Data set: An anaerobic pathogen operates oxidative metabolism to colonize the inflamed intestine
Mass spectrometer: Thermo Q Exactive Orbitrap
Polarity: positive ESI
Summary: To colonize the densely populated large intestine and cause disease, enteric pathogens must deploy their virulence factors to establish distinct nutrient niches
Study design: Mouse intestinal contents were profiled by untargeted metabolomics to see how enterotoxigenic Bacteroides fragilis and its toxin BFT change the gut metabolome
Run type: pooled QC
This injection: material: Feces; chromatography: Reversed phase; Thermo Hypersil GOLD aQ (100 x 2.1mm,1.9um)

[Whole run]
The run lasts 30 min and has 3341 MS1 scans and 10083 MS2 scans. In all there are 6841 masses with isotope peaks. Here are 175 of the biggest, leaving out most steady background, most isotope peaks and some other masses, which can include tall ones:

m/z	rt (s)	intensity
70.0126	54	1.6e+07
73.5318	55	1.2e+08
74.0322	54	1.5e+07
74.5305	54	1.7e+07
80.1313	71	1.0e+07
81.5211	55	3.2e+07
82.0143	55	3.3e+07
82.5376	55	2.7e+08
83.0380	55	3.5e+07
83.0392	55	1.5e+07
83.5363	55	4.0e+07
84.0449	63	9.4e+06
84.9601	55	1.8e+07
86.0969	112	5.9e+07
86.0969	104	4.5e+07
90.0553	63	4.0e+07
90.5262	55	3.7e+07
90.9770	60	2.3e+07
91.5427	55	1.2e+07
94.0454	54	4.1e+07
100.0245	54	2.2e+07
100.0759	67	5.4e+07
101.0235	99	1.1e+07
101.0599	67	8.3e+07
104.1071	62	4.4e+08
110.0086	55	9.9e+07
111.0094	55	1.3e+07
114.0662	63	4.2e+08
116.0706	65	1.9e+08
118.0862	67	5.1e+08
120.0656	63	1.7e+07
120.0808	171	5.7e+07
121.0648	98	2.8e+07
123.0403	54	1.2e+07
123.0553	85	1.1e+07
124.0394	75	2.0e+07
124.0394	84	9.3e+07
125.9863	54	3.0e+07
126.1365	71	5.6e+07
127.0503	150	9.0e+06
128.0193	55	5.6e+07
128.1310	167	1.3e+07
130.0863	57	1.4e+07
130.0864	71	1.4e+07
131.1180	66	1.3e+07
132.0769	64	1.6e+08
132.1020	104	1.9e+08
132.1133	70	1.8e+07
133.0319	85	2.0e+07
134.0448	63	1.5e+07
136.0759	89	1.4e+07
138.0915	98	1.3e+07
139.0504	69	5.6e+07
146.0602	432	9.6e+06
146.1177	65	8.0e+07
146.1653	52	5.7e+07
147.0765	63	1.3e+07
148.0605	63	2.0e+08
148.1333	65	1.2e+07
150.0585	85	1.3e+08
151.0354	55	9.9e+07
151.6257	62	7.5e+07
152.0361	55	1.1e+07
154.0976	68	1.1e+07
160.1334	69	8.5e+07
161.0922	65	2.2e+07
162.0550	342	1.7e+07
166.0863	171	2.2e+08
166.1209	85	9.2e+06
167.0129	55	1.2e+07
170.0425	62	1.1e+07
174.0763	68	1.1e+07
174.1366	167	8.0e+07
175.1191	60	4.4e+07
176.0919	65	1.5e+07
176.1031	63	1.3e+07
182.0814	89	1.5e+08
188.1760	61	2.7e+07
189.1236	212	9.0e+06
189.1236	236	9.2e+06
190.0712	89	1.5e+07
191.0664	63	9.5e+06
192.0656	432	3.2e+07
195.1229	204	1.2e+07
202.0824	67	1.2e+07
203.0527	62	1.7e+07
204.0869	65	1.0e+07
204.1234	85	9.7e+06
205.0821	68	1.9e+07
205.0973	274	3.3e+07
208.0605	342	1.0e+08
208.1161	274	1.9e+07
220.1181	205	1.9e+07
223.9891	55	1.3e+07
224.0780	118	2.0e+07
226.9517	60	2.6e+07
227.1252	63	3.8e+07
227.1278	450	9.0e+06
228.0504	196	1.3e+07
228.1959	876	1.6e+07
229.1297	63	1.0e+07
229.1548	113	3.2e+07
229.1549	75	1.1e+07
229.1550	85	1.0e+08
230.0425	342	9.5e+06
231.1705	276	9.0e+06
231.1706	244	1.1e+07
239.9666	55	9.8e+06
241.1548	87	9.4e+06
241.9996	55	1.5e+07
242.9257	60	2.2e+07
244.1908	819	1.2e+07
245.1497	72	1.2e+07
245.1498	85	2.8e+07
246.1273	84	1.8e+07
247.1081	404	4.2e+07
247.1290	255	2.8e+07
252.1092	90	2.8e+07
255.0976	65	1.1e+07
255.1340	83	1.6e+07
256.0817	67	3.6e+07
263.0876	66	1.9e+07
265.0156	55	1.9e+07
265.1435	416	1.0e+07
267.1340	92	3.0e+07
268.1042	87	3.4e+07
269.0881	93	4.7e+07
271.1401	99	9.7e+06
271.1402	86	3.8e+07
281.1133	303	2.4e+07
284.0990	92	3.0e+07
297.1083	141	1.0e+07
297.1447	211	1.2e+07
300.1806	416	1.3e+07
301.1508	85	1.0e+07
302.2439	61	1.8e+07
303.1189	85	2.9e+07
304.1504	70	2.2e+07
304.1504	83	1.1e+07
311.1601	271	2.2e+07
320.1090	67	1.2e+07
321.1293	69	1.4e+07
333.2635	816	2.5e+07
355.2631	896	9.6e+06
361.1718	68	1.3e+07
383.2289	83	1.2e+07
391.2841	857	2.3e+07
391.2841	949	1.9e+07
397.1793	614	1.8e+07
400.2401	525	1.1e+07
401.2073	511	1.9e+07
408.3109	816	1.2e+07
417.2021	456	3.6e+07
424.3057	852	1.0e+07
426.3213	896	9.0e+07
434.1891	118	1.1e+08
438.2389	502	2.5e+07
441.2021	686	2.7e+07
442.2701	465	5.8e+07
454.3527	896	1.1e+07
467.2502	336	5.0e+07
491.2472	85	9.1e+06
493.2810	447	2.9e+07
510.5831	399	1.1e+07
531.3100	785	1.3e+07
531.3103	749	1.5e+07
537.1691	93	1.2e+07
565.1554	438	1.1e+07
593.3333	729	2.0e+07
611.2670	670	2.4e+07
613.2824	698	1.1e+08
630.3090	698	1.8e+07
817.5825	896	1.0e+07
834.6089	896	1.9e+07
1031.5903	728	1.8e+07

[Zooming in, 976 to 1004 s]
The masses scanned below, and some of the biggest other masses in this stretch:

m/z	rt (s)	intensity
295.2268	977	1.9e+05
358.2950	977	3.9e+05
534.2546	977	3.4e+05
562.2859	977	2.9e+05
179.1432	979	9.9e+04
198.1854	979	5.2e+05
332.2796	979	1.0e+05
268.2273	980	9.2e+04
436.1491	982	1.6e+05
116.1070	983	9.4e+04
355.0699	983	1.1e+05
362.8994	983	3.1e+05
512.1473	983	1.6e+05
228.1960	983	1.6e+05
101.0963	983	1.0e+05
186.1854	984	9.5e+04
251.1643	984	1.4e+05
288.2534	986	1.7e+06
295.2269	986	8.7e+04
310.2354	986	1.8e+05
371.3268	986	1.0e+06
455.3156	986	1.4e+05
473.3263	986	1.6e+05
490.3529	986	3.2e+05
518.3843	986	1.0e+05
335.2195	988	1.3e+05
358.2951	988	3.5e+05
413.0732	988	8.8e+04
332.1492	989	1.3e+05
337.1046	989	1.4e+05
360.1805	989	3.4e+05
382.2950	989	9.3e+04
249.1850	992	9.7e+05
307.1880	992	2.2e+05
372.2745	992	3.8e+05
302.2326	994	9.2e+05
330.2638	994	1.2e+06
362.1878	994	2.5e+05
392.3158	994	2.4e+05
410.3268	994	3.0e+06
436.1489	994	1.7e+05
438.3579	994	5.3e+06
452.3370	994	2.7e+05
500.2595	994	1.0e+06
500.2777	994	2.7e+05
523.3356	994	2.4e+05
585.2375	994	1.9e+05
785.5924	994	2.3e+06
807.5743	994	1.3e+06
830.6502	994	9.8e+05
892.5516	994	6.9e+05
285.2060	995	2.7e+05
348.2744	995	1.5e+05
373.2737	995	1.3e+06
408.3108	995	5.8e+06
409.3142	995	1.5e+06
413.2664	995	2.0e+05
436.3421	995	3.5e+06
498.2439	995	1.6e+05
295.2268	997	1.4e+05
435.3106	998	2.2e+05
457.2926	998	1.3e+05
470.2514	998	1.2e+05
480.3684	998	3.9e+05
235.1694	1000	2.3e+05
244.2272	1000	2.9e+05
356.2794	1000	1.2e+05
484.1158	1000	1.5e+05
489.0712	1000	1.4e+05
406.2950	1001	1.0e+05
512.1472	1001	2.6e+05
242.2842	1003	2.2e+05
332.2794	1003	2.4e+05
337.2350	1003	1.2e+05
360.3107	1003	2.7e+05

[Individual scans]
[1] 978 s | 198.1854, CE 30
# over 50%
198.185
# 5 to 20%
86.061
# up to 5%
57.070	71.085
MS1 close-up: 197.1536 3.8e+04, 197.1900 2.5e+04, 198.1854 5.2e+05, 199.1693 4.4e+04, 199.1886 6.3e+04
Likely formula C12H23NO ([M+H]+, ion C12H24NO+). Confidence 0.98. Class: Pyrrolidines.
Peak assignments:
57.070 C4H9+
71.085 C5H11+
86.061 C4H8NO+
198.185 precursor
Ranked candidates for C12H23NO [M+H]+:
14% N-Octyl-2-pyrrolidone, CCCCCCCCN1CCCC1=O
86% other

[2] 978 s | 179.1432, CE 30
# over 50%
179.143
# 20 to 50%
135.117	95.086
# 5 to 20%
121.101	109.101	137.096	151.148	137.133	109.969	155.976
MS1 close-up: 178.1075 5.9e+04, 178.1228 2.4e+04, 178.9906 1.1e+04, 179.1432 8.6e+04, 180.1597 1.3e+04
Ion formula C12H19O+; adduct and structure open. Confidence 1.00.
Peak assignments:
95.086 C7H11+
109.101 C8H13+
121.101 C9H13+
135.117 C10H15+
137.096 C9H13O+
137.133 C10H17+
151.148 C11H19+
179.143 precursor

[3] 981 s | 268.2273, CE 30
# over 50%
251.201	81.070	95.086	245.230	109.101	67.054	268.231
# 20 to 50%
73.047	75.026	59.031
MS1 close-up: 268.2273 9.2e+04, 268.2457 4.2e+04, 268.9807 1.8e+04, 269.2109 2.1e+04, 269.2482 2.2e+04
Ion formula C16H30NO2+; adduct and structure open. Confidence 0.99.
Peak assignments:
67.054 C5H7+
81.070 C6H9+
95.086 C7H11+
109.101 C8H13+
251.201 C16H27O2+

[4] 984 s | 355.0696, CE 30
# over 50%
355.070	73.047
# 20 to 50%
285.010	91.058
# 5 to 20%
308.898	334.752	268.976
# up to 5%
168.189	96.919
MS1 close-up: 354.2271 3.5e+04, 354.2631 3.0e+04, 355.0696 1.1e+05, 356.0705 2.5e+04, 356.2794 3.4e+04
Likely siloxane background ion. Confidence 0.95.

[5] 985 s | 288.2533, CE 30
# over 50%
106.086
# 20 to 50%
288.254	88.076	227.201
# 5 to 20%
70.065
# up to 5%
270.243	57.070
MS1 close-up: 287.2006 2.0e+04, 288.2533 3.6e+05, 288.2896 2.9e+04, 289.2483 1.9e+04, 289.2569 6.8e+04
Neutral formula C16H33NO3 ([M+H]+); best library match Lauryl diethanolamide, SMILES CCCCCCCCCCCC(=O)N(CCO)CCO. Branching and double-bond position are not determined by this spectrum.
Peak assignments:
57.070 C4H9+
70.065 C4H8N+
88.076 C4H10NO+
106.086 C4H12NO2+
227.201 C14H27O2+
270.243 C16H32NO2+
288.254 precursor

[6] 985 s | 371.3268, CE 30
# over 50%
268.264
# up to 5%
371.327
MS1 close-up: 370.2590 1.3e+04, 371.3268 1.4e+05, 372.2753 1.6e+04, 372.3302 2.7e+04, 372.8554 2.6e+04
Ion formula C21H43N2O3+; adduct and structure open. Confidence 1.00. Class: Carboxylic acids and derivatives.
Peak assignments:
268.264 C17H34NO+
371.327 precursor

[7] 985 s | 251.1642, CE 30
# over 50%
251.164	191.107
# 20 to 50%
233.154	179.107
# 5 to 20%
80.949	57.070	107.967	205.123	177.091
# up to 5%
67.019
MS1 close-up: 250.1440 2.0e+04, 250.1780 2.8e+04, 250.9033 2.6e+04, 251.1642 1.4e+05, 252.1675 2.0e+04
Likely formula C15H22O3 ([M+H]+, ion C15H23O3+). Confidence 0.93.
Peak assignments:
57.070 C4H9+
177.091 C11H13O2+
179.107 C11H15O2+
191.107 C12H15O2+
205.123 C13H17O2+
233.154 C15H21O2+
251.164 precursor

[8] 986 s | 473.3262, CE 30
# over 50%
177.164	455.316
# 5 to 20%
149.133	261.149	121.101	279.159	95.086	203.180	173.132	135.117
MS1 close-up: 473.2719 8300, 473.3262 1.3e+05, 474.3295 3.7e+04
Ion formula C29H45O5+; adduct and structure open. Confidence 0.98. Class: Prenol lipids.
Peak assignments:
95.086 C7H11+
121.101 C9H13+
135.117 C10H15+
149.133 C11H17+
173.132 C13H17+
177.164 C13H21+
203.180 C15H23+
261.149 C16H21O3+
279.159 C16H23O4+
455.316 C29H43O4+

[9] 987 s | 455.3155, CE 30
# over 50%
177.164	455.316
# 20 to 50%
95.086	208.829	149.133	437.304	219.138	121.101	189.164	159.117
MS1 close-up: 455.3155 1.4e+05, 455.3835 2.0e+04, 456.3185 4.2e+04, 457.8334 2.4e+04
Elutes with scan 8, and the two masses fit one molecule, C29H44O5, as [M+H]+ there and [M+H-H2O]+ here. That would make the ion C29H43O4+.
Peak assignments:
95.086 C7H11+
121.101 C9H13+
149.133 C11H17+
159.117 C12H15+
177.164 C13H21+
189.164 C14H21+
219.138 C14H19O2+
437.304 C29H41O3+
455.316 precursor

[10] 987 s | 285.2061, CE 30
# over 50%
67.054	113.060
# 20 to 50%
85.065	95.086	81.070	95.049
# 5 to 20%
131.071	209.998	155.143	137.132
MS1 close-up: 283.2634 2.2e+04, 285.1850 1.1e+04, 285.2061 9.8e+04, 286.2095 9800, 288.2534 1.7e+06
Ion formula C16H29O4+; adduct and structure open. Confidence 1.00.
Peak assignments:
67.054 C5H7+
81.070 C6H9+
85.065 C5H9O+
95.049 C6H7O+
95.086 C7H11+
113.060 C6H9O2+
131.071 C6H11O3+
137.132 C10H17+
155.143 C10H19O+

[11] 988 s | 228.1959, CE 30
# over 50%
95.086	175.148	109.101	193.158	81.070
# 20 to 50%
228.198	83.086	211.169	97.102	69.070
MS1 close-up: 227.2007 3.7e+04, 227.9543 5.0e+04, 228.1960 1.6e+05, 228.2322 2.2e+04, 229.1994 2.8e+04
Ion formula C13H26NO2+; adduct and structure open. Confidence 1.00. Class: Fatty Acyls.
Peak assignments:
69.070 C5H9+
81.070 C6H9+
83.086 C6H11+
95.086 C7H11+
97.102 C7H13+
109.101 C8H13+
175.148 C13H19+
193.158 C13H21O+
211.169 C13H23O2+
228.198 precursor

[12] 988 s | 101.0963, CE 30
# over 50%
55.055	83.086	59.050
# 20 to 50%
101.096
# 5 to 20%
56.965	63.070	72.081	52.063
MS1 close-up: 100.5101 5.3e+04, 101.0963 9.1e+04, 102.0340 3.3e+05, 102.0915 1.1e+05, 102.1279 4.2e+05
Likely formula C6H12O ([M+H]+, ion C6H13O+). Confidence 0.72.
Peak assignments:
55.055 C4H7+
59.050 C3H7O+
83.086 C6H11+
101.096 precursor

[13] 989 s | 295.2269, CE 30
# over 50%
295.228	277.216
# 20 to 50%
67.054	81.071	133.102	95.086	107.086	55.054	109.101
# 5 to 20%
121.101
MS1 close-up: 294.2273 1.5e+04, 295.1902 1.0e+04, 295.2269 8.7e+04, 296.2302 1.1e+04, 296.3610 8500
Ion formula C18H31O3+; adduct and structure open. Confidence 0.99.
Peak assignments:
55.054 C4H7+
67.054 C5H7+
81.071 C6H9+
95.086 C7H11+
107.086 C8H11+
109.101 C8H13+
121.101 C9H13+
133.102 C10H13+
277.216 C18H29O2+
295.228 precursor

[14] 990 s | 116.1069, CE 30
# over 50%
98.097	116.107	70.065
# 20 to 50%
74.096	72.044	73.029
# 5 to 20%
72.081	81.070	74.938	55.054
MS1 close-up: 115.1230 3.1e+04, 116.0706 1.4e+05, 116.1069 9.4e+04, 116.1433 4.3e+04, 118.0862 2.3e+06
Ion formula C6H14NO+; adduct and structure open. Confidence 1.00.
Peak assignments:
55.054 C4H7+
70.065 C4H8N+
72.044 C3H6NO+
72.081 C4H10N+
74.096 C4H12N+
81.070 C6H9+
98.097 C6H12N+
116.107 precursor

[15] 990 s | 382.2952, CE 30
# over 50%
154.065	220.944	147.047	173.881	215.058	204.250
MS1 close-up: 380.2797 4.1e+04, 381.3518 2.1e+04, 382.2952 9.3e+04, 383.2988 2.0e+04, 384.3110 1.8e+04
Tentative composition C22H40NO4+. Much of the strong signal is not assigned to this ion.

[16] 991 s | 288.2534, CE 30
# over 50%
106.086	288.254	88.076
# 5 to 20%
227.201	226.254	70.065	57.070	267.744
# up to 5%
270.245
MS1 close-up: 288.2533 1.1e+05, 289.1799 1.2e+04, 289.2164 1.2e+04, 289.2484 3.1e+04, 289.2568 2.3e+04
Level 2: Lauryl diethanolamide | C16H33NO3 | [M+H]+ | CCCCCCCCCCCC(=O)N(CCO)CCO Chain, branch and double-bond positions are not determined.
Peak assignments:
70.065 C4H8N+
88.076 C4H10NO+
106.086 C4H12NO2+
227.201 C14H27O2+
288.254 precursor

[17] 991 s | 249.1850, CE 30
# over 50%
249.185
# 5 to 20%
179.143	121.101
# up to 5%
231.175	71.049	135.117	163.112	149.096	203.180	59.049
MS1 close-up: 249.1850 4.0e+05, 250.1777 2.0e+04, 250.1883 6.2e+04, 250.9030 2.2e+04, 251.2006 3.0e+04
Ion formula C16H25O2+; adduct and structure open. Confidence 0.99.
Peak assignments:
59.049 C3H7O+
71.049 C4H7O+
121.101 C9H13+
135.117 C10H15+
149.096 C10H13O+
163.112 C11H15O+
179.143 C12H19O+
203.180 C15H23+
231.175 C16H23O+
249.185 precursor

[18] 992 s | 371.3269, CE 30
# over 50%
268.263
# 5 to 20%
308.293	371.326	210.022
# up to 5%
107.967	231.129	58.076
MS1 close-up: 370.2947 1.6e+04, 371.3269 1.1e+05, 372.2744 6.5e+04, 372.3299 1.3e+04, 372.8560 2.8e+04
Ion formula C21H43N2O3+; adduct and structure open. Confidence 0.95.
Peak assignments:
268.263 C17H34NO+
371.326 precursor

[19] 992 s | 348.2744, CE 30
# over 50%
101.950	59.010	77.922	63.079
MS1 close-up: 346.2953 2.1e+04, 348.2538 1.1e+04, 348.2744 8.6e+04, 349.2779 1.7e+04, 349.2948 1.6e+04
Tentative composition C18H38NO5+. Another ion of the same compound would help confirm this. Much of the strong signal is not assigned to this ion.

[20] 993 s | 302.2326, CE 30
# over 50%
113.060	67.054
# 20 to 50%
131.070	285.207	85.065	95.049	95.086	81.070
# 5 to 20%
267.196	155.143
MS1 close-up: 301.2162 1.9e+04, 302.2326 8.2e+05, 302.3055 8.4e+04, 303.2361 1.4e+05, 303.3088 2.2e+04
Elutes with scan 10, and together they fit one molecule, C16H28O4, as [M+H]+ there and [M+NH4]+ here. That would make the ion C16H32NO4+.
Peak assignments:
67.054 C5H7+
81.070 C6H9+
85.065 C5H9O+
95.049 C6H7O+
95.086 C7H11+
113.060 C6H9O2+
131.070 C6H11O3+
155.143 C10H19O+
267.196 C16H27O3+
285.207 C16H29O4+

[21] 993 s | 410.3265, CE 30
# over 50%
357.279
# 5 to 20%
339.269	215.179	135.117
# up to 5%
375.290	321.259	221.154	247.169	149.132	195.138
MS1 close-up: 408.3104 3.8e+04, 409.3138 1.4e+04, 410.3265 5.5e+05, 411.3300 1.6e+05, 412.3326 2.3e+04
[M+NH4]+ of C24H40O4: ChenoDeoxyCholic acid, CC(CCC(=O)O)C1CCC2C3C(O)CC4CC(O)CCC4(C)C3CCC12C, or an isomer much like it. Confidence 0.95. Class: Steroids and steroid derivatives.
Peak assignments:
135.117 C10H15+
215.179 C16H23+
321.259 C24H33+
339.269 C24H35O+
357.279 C24H37O2+
375.290 C24H39O3+

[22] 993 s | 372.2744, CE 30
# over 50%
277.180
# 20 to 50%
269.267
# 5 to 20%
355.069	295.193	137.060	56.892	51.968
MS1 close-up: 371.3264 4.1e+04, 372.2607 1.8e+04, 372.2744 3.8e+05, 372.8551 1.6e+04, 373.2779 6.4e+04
Tentative composition C20H38NO5+. This scan alone may not settle the call. Confidence 0.74.
Peak assignments:
137.060 C8H9O2+
277.180 C17H25O3+

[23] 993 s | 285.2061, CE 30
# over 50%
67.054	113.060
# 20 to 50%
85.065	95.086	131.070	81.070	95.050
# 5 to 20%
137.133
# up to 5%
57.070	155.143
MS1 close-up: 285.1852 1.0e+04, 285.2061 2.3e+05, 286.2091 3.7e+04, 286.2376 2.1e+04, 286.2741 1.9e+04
Ion formula C16H29O4+; adduct and structure open. Confidence 1.00.
Peak assignments:
57.070 C4H9+
67.054 C5H7+
81.070 C6H9+
85.065 C5H9O+
95.050 C6H7O+
95.086 C7H11+
113.060 C6H9O2+
131.070 C6H11O3+
137.133 C10H17+
155.143 C10H19O+

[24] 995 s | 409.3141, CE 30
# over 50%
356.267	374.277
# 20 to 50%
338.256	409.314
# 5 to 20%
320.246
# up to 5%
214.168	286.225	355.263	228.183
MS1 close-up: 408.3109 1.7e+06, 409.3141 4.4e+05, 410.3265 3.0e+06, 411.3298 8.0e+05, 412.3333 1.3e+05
Ion formula C24H42NO4+; adduct and structure open. The selected precursor is its M+1 isotope peak.

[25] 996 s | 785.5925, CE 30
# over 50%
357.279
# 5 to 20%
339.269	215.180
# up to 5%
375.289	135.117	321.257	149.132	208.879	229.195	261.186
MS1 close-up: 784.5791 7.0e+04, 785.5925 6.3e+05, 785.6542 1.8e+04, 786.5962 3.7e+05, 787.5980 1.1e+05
Appears at about the same time as scan 21, and together they fit one molecule, C24H40O4, as [M+NH4]+ there and [2M+H]+ here. The ion is then C48H81O8+.
Peak assignments:
135.117 C10H15+
215.180 C16H23+
339.269 C24H35O+
357.279 C24H37O2+
375.289 C24H39O3+

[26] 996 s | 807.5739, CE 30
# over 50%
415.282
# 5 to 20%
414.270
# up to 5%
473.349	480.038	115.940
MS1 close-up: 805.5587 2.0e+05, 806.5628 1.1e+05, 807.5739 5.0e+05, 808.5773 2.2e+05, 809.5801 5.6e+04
Elutes with scan 21, and the two masses fit one molecule, C24H40O4, as [M+NH4]+ there and [2M+Na]+ here. The ion is then C48H80NaO8+.
Peak assignments:
415.282 C24H40NaO4+

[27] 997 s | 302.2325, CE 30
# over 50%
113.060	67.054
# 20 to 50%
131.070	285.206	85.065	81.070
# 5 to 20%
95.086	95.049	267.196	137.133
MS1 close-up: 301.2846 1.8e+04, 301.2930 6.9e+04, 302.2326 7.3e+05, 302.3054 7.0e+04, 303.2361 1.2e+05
Appears at about the same time as scan 10, and the two masses fit one molecule, C16H28O4, as [M+H]+ there and [M+NH4]+ here. That would make the ion C16H32NO4+.
Peak assignments:
67.054 C5H7+
81.070 C6H9+
85.065 C5H9O+
95.049 C6H7O+
95.086 C7H11+
113.060 C6H9O2+
131.070 C6H11O3+
137.133 C10H17+
267.196 C16H27O3+
285.206 C16H29O4+

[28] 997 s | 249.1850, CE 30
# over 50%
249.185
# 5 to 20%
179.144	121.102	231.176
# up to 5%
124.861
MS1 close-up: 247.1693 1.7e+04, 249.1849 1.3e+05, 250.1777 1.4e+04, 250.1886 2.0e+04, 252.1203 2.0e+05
Ion formula C16H25O2+; adduct and structure open. Confidence 0.98.
Peak assignments:
121.102 C9H13+
179.144 C12H19O+
249.185 precursor

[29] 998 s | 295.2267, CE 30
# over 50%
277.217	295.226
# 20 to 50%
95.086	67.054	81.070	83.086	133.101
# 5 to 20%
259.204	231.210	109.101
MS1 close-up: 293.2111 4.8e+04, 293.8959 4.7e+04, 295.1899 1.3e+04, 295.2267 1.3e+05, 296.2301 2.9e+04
Ion formula C18H31O3+; adduct and structure open. Confidence 0.99.
Peak assignments:
67.054 C5H7+
81.070 C6H9+
83.086 C6H11+
95.086 C7H11+
109.101 C8H13+
133.101 C10H13+
231.210 C17H27+
277.217 C18H29O2+
295.226 precursor

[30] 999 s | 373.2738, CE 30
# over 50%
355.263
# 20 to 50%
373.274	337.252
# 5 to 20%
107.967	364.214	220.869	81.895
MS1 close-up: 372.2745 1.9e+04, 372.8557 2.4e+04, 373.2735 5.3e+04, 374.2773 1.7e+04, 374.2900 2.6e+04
Tentative composition C24H37O3+. Confidence 0.87. Class: Steroids and steroid derivatives. Possibly formed in the source.
Peak assignments:
337.252 C24H33O+
355.263 C24H35O2+
373.274 precursor

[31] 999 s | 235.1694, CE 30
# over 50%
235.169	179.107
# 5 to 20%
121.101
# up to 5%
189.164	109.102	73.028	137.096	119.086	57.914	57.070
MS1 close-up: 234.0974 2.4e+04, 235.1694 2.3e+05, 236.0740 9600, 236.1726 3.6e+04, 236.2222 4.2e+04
Ion formula C15H23O2+; adduct and structure open. Confidence 1.00.
Peak assignments:
121.101 C9H13+
179.107 C11H15O2+
189.164 C14H21+
235.169 precursor

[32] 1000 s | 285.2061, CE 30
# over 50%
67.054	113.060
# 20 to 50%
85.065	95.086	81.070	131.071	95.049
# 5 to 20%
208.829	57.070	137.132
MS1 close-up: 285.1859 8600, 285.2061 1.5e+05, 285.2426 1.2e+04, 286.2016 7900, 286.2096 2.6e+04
Ion formula C16H29O4+; adduct and structure open. Confidence 1.00.
Peak assignments:
57.070 C4H9+
67.054 C5H7+
81.070 C6H9+
85.065 C5H9O+
95.049 C6H7O+
95.086 C7H11+
113.060 C6H9O2+
131.071 C6H11O3+
137.132 C10H17+

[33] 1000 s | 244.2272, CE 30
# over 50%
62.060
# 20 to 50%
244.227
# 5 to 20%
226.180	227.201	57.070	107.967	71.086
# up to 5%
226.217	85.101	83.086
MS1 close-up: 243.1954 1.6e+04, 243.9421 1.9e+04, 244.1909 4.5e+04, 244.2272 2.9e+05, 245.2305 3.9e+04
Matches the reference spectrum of N-lauroylethanolamine. Formula C14H29NO2, ion [M+H]+, structure CCCCCCCCCCCC(=O)NCCO. In shorthand, NAE 12:0. Branching and double-bond position are not determined by this spectrum.
Peak assignments:
57.070 C4H9+
62.060 C2H8NO+
71.086 C5H11+
226.217 C14H28NO+
227.201 C14H27O2+
244.227 precursor

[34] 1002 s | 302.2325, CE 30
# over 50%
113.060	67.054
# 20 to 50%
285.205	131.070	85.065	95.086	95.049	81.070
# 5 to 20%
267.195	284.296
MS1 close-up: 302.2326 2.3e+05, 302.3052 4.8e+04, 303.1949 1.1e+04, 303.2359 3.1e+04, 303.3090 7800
This mass peaks at the same time as that of scan 10, and together they fit one molecule, C16H28O4, as [M+H]+ there and [M+NH4]+ here. That would make the ion C16H32NO4+.
Peak assignments:
67.054 C5H7+
81.070 C6H9+
85.065 C5H9O+
95.049 C6H7O+
95.086 C7H11+
113.060 C6H9O2+
131.070 C6H11O3+
267.195 C16H27O3+
285.205 C16H29O4+

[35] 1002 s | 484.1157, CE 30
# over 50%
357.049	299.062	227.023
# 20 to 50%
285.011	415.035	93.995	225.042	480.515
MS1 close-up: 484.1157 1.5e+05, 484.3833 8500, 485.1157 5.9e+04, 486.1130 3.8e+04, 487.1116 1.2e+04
Likely siloxane background ion. This scan alone may not settle the call. Confidence 0.93.

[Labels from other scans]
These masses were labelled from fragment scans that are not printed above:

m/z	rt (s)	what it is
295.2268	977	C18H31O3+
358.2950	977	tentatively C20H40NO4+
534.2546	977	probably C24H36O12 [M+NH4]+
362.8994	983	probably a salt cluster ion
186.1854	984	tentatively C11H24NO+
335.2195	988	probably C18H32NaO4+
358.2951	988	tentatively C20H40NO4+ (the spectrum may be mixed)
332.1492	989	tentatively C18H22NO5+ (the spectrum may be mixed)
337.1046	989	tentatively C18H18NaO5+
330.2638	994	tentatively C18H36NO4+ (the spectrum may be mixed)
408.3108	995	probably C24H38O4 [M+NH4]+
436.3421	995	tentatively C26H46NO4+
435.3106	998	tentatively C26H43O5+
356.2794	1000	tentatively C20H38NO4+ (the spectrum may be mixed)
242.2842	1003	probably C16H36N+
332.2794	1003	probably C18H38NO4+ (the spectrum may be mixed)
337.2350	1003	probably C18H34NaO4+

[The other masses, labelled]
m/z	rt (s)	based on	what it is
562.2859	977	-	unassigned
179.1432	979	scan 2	C12H19O+
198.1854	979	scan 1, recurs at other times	probably C12H23NO [M+H]+ (perhaps background, or a peak's tail)
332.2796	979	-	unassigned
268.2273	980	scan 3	C16H30NO2+
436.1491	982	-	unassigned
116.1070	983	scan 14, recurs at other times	C6H14NO+ (perhaps background, or a peak's tail)
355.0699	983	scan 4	probably a siloxane background ion
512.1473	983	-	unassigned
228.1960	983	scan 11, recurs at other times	C13H26NO2+ (perhaps background, or a peak's tail)
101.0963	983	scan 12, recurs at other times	probably C6H12O [M+H]+ (perhaps background, or a peak's tail)
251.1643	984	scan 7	probably C15H22O3 [M+H]+
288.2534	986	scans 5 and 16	putatively Lauryl diethanolamide or an isomer, C16H33NO3 [M+H]+, usually a lab contaminant
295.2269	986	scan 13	C18H31O3+
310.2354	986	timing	probably [M+Na]+ of the molecule that gives 288.2534 (putatively Lauryl diethanolamide or an isomer), usually a lab contaminant
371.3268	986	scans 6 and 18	C21H43N2O3+
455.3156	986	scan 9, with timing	probably [M+H-H2O]+ of the molecule that gives 473.3263 (C29H44O5)
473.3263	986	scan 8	C29H45O5+, which with 490.3529 and 455.3156 fits [M+H]+ of C29H44O5
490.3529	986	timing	probably [M+NH4]+ of the molecule that gives 473.3263 (C29H44O5)
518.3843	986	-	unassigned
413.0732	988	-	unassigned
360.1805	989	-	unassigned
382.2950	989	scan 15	tentatively C22H40NO4+ (the spectrum may be mixed)
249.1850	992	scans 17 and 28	C16H25O2+
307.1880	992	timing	probably [M+Na]+ of the molecule that gives 302.2326 (C16H28O4)
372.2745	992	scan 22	tentatively C20H38NO5+
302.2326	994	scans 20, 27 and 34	C16H32NO4+, which with 285.2060 and 307.1880 fits [M+NH4]+ of C16H28O4
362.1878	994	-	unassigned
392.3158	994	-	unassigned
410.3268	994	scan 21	ChenoDeoxyCholic acid or an isomer, C24H40O4 [M+NH4]+
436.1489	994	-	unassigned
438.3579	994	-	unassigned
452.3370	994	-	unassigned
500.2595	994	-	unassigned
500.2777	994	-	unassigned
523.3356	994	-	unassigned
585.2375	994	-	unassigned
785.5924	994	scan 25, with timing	probably [2M+H]+ of the molecule that gives 410.3268 (ChenoDeoxyCholic acid or an isomer)
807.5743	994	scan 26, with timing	probably [2M+Na]+ of the molecule that gives 410.3268 (ChenoDeoxyCholic acid or an isomer)
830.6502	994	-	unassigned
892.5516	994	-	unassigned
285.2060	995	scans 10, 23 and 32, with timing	probably [M+H]+ of the molecule that gives 302.2326 (C16H28O4)
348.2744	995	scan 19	tentatively C18H38NO5+ (the spectrum may be mixed)
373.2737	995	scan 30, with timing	probably [M+H-H2O]+ of the molecule that gives 408.3108 (C24H38O4)
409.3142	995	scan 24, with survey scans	probably an isotope peak of 408.3108
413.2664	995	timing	probably [M+Na]+ of the molecule that gives 408.3108 (C24H38O4)
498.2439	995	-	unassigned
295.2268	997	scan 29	C18H31O3+
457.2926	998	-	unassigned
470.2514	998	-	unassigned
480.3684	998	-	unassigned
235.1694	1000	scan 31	C15H23O2+
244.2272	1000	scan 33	putatively N-lauroylethanolamine or an isomer, C14H29NO2 [M+H]+
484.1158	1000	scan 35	probably a siloxane background ion
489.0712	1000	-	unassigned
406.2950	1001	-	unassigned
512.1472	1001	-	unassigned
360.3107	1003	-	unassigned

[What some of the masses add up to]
- At 986 s, 2 masses probably come from one molecule, putatively Lauryl diethanolamide or an isomer (C16H33NO3), usually a lab contaminant: 288.2534 [M+H]+ and 310.2354 [M+Na]+.
- At 986 s, 3 masses probably come from one molecule, C29H44O5: 473.3263 [M+H]+, 490.3529 [M+NH4]+ and 455.3156 [M+H-H2O]+.
- At 994 s, 3 masses probably come from one molecule, ChenoDeoxyCholic acid or an isomer (C24H40O4): 410.3268 [M+NH4]+, 785.5924 [2M+H]+ and 807.5743 [2M+Na]+.
- At 994 s, 3 masses probably come from one molecule, C16H28O4: 302.2326 [M+NH4]+, 285.2060 [M+H]+ and 307.1880 [M+Na]+.
- At 995 s, 3 masses probably come from one molecule, C24H38O4: 408.3108 [M+NH4]+, 413.2664 [M+Na]+ and 373.2737 [M+H-H2O]+.